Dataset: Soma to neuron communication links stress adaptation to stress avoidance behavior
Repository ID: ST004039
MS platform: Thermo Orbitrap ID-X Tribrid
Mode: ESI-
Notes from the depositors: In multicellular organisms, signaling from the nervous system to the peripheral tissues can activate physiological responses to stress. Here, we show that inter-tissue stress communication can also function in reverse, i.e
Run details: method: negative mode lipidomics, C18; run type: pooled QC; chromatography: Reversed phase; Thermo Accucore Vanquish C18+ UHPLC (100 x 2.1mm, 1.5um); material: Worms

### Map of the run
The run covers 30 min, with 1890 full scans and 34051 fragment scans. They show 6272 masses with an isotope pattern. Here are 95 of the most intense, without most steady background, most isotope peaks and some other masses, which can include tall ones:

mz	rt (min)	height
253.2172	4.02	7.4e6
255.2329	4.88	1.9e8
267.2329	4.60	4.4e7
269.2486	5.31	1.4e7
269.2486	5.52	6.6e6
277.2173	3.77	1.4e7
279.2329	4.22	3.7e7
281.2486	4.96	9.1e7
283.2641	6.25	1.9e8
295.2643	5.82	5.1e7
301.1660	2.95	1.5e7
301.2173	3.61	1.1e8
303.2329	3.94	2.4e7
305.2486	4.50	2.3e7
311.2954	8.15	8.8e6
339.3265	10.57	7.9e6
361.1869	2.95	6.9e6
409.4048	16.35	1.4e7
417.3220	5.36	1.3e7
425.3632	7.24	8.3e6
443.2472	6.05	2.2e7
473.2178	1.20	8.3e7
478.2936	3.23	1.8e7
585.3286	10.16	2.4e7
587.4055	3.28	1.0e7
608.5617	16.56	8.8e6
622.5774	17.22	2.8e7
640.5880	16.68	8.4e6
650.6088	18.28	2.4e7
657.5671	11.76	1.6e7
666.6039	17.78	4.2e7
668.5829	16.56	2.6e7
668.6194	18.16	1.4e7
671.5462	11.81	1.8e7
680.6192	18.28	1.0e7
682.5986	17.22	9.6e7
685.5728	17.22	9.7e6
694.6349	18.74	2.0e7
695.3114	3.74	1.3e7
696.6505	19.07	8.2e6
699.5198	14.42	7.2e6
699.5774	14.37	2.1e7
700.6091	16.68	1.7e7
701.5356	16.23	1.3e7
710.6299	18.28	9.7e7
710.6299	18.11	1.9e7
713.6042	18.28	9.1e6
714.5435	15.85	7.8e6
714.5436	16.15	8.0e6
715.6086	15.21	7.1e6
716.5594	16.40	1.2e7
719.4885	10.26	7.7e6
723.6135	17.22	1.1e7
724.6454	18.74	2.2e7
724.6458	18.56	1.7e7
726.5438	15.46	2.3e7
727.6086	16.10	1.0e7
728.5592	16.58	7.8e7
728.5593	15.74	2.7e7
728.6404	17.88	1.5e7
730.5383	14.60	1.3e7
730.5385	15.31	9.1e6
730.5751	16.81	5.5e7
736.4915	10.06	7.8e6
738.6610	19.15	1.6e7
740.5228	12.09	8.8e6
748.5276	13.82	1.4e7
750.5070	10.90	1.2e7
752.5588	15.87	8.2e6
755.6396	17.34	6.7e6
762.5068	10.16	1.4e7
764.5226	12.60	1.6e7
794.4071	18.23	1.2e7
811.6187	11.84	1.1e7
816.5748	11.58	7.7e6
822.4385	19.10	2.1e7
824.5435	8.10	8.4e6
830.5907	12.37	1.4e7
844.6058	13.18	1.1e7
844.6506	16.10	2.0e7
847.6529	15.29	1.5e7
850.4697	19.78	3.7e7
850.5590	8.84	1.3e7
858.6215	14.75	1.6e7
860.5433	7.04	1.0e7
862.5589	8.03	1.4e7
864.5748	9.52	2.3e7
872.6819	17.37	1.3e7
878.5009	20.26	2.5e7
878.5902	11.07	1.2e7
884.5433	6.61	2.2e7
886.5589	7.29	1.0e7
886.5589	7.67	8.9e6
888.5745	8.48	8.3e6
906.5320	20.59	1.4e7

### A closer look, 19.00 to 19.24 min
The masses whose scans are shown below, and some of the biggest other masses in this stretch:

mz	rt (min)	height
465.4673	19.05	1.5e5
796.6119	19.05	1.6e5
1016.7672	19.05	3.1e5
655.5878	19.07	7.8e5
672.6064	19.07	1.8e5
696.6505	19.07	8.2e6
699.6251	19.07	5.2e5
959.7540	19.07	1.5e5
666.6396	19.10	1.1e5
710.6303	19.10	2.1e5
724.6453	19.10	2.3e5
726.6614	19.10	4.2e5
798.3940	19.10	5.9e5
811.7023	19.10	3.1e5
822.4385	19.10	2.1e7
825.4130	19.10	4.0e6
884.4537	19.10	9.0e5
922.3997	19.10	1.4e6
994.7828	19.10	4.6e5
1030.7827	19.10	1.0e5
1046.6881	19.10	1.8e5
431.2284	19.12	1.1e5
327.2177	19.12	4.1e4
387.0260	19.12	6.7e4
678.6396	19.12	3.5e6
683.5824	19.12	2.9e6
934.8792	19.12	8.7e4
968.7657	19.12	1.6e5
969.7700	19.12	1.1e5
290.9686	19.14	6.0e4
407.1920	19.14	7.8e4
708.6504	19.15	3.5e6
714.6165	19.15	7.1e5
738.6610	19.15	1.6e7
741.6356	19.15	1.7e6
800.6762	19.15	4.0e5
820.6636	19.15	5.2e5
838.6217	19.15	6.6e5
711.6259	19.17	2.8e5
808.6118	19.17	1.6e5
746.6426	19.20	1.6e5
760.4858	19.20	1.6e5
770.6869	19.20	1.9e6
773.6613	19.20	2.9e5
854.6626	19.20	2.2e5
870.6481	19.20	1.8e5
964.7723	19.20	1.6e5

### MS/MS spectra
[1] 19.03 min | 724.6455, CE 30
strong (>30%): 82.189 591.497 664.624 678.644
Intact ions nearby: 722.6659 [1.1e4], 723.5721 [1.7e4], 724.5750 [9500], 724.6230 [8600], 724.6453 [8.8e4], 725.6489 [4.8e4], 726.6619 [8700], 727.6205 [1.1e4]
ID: Ion formula probably C44H86NO6-.

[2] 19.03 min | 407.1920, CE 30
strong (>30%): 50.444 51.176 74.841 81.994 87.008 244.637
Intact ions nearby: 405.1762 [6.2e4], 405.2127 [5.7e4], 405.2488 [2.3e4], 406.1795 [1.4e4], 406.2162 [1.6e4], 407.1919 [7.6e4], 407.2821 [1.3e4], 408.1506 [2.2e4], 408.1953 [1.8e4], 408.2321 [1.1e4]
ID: Ion formula probably C18H31O10-. This scan alone may not settle the call. Much of the strong signal is not assigned to this ion.

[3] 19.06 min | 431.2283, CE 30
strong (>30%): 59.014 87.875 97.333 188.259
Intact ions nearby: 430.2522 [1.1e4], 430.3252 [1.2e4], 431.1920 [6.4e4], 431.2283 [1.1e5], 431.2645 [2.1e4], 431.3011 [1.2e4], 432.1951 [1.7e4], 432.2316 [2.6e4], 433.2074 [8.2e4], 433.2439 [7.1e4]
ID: Ion formula probably C21H35O9-. This scan alone may not settle the call. Much of the strong signal is not assigned to this ion.

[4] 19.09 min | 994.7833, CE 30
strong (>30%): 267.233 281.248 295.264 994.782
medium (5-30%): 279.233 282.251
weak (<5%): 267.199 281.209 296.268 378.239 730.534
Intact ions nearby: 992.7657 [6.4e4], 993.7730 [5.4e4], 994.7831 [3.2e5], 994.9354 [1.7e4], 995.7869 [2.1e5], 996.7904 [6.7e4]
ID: Ion formula probably C58H109NO9P-.
Candidates for C58H110NO9P [M-H]-, with the chance of each: CCCCCCCC=CCCCCCCCC(=O)OCC(COP(=O)(O)OCCNC(=O)CCCCCCCCCCCCCCCCC)OC(=O)CCCCCCCC=CCCCCCCCC (in silico) (0.11); CCCCCCCC=CCCCCCCCC(=O)OC(COC(=O)CCCCCCCC=CCCCCCCCC)COP(=O)(O)OCCNC(=O)CCCCCCCCCCCCCCCCC (in silico) (0.04); something else (0.85)
Annotated peaks: 267.233 = C17H31O2-; 279.233 = C18H31O2-; 281.248 = C18H33O2-; 295.264 = C19H35O2-; 994.782 = C58H109NO9P- (precursor)

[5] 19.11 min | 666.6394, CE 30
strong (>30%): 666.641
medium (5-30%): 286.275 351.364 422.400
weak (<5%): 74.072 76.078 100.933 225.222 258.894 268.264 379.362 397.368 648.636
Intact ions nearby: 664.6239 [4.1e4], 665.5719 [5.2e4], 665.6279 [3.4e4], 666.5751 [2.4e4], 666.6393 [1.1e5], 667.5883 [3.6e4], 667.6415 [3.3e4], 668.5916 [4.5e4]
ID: A weak lead: Cer 42:0;O3, C42H85NO4, [M-H]-.
Annotated peaks: 76.078 = C3H10NO-; 225.222 = C15H29O-; 268.264 = C17H34NO-; 286.275 = C17H36NO2-; 351.364 = C24H47O-; 397.368 = C25H49O3-; 422.400 = C27H52NO2-; 666.641 = C42H84NO4- (precursor)

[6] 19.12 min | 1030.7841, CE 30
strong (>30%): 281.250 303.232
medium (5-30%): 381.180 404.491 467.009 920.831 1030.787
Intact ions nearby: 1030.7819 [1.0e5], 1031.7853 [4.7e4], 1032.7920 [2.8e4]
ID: Ion formula probably C61H109NO9P-. This scan alone may not settle the call.

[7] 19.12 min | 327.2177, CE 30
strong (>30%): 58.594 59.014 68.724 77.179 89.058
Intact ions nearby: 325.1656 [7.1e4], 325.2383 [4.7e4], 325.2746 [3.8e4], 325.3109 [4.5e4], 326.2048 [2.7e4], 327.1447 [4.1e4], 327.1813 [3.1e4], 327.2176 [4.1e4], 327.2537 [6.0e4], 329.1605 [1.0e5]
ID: Ion formula probably C18H31O5-. This scan alone may not settle the call. The spectrum may be mixed.

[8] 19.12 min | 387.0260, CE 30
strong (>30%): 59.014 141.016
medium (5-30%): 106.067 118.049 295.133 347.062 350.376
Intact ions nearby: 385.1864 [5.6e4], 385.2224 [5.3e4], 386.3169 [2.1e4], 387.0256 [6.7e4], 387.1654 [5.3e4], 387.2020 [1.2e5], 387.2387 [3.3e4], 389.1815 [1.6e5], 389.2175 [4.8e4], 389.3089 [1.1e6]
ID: Likely salt cluster ion: C10H15O10Na4-. The spectrum may be mixed.

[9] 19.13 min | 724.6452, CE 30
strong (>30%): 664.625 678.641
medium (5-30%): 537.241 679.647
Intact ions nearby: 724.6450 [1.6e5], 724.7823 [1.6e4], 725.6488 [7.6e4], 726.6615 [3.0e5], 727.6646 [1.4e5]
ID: The ion is C44H86NO6-.
Annotated peaks: 664.625 = C42H82NO4- (C2H4O2 lost); 678.641 = C43H84NO4- (CH2O2 lost)

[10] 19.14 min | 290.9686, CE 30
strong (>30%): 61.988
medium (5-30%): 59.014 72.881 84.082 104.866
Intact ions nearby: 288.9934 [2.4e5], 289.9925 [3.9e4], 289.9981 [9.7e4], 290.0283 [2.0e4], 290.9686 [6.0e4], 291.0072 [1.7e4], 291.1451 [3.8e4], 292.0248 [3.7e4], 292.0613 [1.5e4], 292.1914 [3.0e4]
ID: Candidate ion formulas, none certain: C8H5Cl2N4O4- 0.21.

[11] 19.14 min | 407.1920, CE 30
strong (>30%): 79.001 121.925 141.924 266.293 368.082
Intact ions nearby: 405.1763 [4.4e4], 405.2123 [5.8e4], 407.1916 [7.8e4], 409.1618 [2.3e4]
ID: Ion formula probably C18H31O10-. This scan alone may not settle the call. Much of the strong signal is not assigned to this ion.

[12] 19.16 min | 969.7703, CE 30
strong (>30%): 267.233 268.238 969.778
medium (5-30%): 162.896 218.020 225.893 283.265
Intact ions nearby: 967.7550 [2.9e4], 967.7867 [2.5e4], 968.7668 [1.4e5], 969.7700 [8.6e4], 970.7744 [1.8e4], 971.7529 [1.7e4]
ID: Ion formula probably C56H107NO9P-. The selected precursor is its M+1 isotope peak.

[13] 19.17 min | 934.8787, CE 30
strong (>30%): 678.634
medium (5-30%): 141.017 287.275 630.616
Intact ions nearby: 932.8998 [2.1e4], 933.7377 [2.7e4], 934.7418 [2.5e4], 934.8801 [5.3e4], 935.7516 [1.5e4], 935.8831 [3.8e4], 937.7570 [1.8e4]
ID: Ion formula probably C59H116NO6-. This scan alone may not settle the call.

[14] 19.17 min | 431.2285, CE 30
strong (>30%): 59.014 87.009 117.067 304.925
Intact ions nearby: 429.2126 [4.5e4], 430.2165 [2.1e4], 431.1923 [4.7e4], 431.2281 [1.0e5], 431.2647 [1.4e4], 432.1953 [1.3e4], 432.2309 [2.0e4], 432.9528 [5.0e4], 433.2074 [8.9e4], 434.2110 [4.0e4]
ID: The ion is C21H35O9-. This scan alone may not settle the call.
Annotated peaks: 59.014 = C2H3O2-; 87.009 = C3H3O3-

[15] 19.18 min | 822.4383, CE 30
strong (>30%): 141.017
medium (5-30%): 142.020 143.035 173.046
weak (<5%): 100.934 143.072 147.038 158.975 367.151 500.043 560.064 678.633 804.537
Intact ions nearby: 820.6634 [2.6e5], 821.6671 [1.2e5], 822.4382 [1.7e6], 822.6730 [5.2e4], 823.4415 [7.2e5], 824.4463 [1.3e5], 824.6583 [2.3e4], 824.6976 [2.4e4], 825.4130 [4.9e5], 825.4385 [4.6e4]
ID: No annotation.

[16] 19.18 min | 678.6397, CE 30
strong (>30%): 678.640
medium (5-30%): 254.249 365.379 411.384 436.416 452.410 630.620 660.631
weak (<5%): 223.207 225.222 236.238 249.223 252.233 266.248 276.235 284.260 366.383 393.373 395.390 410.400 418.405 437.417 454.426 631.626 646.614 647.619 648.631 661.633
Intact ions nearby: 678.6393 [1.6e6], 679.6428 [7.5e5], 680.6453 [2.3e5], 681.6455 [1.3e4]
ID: The ion is C43H84NO4-.
Annotated peaks: 223.207 = C15H27O-; 225.222 = C15H29O-; 236.238 = C16H30N-; 249.223 = C17H29O-; 252.233 = C16H30NO-; 254.249 = C16H32NO-; 266.248 = C17H32NO-; 284.260 = C17H34NO2-; 365.379 = C25H49O-; 393.373 = C26H49O2-; 395.390 = C26H51O2-; 410.400 = C26H52NO2-; 411.384 = C26H51O3-; 418.405 = C28H52NO-; 436.416 = C28H54NO2-; 452.410 = C28H54NO3-; 454.426 = C28H56NO3-; 630.620 = C42H80NO2- (CH4O2 lost); 646.614 = C42H80NO3- (CH4O lost); 648.631 = C42H82NO3- (CH2O lost); 660.631 = C43H82NO3- (H2O lost); 678.640 = C43H84NO4- (precursor)

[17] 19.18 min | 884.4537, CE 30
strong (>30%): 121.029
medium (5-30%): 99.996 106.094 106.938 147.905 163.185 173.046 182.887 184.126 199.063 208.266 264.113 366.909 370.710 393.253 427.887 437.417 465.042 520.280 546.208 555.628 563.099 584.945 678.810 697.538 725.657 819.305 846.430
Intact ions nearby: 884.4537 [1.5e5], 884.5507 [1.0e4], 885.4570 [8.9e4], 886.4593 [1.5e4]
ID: Not annotated.

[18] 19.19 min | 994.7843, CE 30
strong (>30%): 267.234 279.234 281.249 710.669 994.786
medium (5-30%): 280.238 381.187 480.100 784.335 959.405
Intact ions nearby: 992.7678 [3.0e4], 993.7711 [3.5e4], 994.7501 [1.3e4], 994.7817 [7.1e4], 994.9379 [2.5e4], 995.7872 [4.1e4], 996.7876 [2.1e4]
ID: Ion formula probably C58H109NO9P-.
Candidates for C58H110NO9P [M-H]-, with the chance of each: CCCCCCCC=CCCCCCCCC(=O)OCC(COP(=O)(O)OCCNC(=O)CCCCCCCCCCCCCCCCC)OC(=O)CCCCCCCC=CCCCCCCCC (in silico) (0.11); CCCCCCCC=CCCCCCCCC(=O)OC(COC(=O)CCCCCCCC=CCCCCCCCC)COP(=O)(O)OCCNC(=O)CCCCCCCCCCCCCCCCC (in silico) (0.04); something else (0.85)
Annotated peaks: 267.234 = C17H31O2-; 281.249 = C18H33O2-; 381.187 = C27H25O2-; 994.786 = C58H109NO9P- (precursor)

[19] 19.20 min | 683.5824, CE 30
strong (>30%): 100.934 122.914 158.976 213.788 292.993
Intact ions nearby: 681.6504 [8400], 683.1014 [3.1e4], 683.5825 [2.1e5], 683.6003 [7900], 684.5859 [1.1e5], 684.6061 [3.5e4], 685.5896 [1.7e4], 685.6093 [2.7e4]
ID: Likely inorganic or metal-containing ion.

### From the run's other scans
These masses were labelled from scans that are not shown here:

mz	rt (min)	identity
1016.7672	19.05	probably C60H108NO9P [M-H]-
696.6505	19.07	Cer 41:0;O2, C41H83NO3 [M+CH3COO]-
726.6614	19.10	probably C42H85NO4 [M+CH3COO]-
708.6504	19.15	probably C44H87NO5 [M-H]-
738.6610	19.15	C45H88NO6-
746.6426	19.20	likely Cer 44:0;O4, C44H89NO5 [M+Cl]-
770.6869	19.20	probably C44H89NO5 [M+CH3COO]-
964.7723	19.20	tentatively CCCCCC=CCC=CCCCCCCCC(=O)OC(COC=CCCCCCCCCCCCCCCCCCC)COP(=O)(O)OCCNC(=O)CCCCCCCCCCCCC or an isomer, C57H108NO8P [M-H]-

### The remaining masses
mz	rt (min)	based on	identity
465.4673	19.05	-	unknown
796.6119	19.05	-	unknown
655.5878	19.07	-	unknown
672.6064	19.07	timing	probably [M+Cl]- of the molecule that gives 696.6505 (Cer 41:0;O2)
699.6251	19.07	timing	probably [M+NO3]- of the molecule that gives 696.6505 (Cer 41:0;O2)
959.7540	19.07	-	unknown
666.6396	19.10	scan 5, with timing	probably [M-H]- of the molecule that gives 726.6614 (C42H85NO4)
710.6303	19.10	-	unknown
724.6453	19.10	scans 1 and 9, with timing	probably [M+HCOO]- of the molecule that gives 678.6396 (C43H85NO4)
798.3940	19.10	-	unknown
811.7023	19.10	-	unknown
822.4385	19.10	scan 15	unknown
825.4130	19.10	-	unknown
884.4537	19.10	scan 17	unknown
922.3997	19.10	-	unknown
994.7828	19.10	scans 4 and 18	tentatively C58H109NO9P-
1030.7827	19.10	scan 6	tentatively C61H109NO9P-
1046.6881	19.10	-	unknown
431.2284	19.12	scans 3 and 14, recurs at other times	tentatively C21H35O9- (the spectrum may be mixed) (perhaps background, or a peak's tail)
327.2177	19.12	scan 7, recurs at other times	tentatively C18H31O5- (the spectrum may be mixed) (perhaps background, or a peak's tail)
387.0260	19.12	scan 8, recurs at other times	probably a salt cluster ion (perhaps background, or a peak's tail)
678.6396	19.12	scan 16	C43H84NO4-, which with 724.6453, 714.6165 and 741.6356 fits [M-H]- of C43H85NO4
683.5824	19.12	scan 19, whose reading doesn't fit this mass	unknown
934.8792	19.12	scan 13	tentatively C59H116NO6-
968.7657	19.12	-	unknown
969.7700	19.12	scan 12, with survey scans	probably an isotope peak of 968.7657
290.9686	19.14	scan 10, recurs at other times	unknown (perhaps background, or a peak's tail)
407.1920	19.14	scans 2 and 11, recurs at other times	tentatively C18H31O10- (the spectrum may be mixed) (perhaps background, or a peak's tail)
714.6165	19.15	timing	probably [M+Cl]- of the molecule that gives 678.6396 (C43H85NO4)
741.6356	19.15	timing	probably [M+NO3]- of the molecule that gives 678.6396 (C43H85NO4)
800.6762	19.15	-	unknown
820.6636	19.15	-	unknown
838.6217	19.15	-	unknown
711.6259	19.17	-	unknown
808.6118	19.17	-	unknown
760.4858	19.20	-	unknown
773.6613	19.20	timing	probably [M+NO3]- of the molecule that gives 746.6426 (likely Cer 44:0;O4)
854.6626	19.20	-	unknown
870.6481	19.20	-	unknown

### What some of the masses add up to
- At 19.07 min, 3 masses probably come from one molecule, Cer 41:0;O2 (C41H83NO3): 696.6505 [M+CH3COO]-, 672.6064 [M+Cl]- and 699.6251 [M+NO3]-.
- At 19.10 min, 2 masses probably come from one molecule, C42H85NO4: 726.6614 [M+CH3COO]- and 666.6396 [M-H]-.
- At 19.12 min, 4 masses probably come from one molecule, C43H85NO4: 678.6396 [M-H]-, 724.6453 [M+HCOO]-, 714.6165 [M+Cl]- and 741.6356 [M+NO3]-.
- At 19.20 min, 2 masses probably come from one molecule, likely Cer 44:0;O4 (C44H89NO5): 746.6426 [M+Cl]- and 773.6613 [M+NO3]-.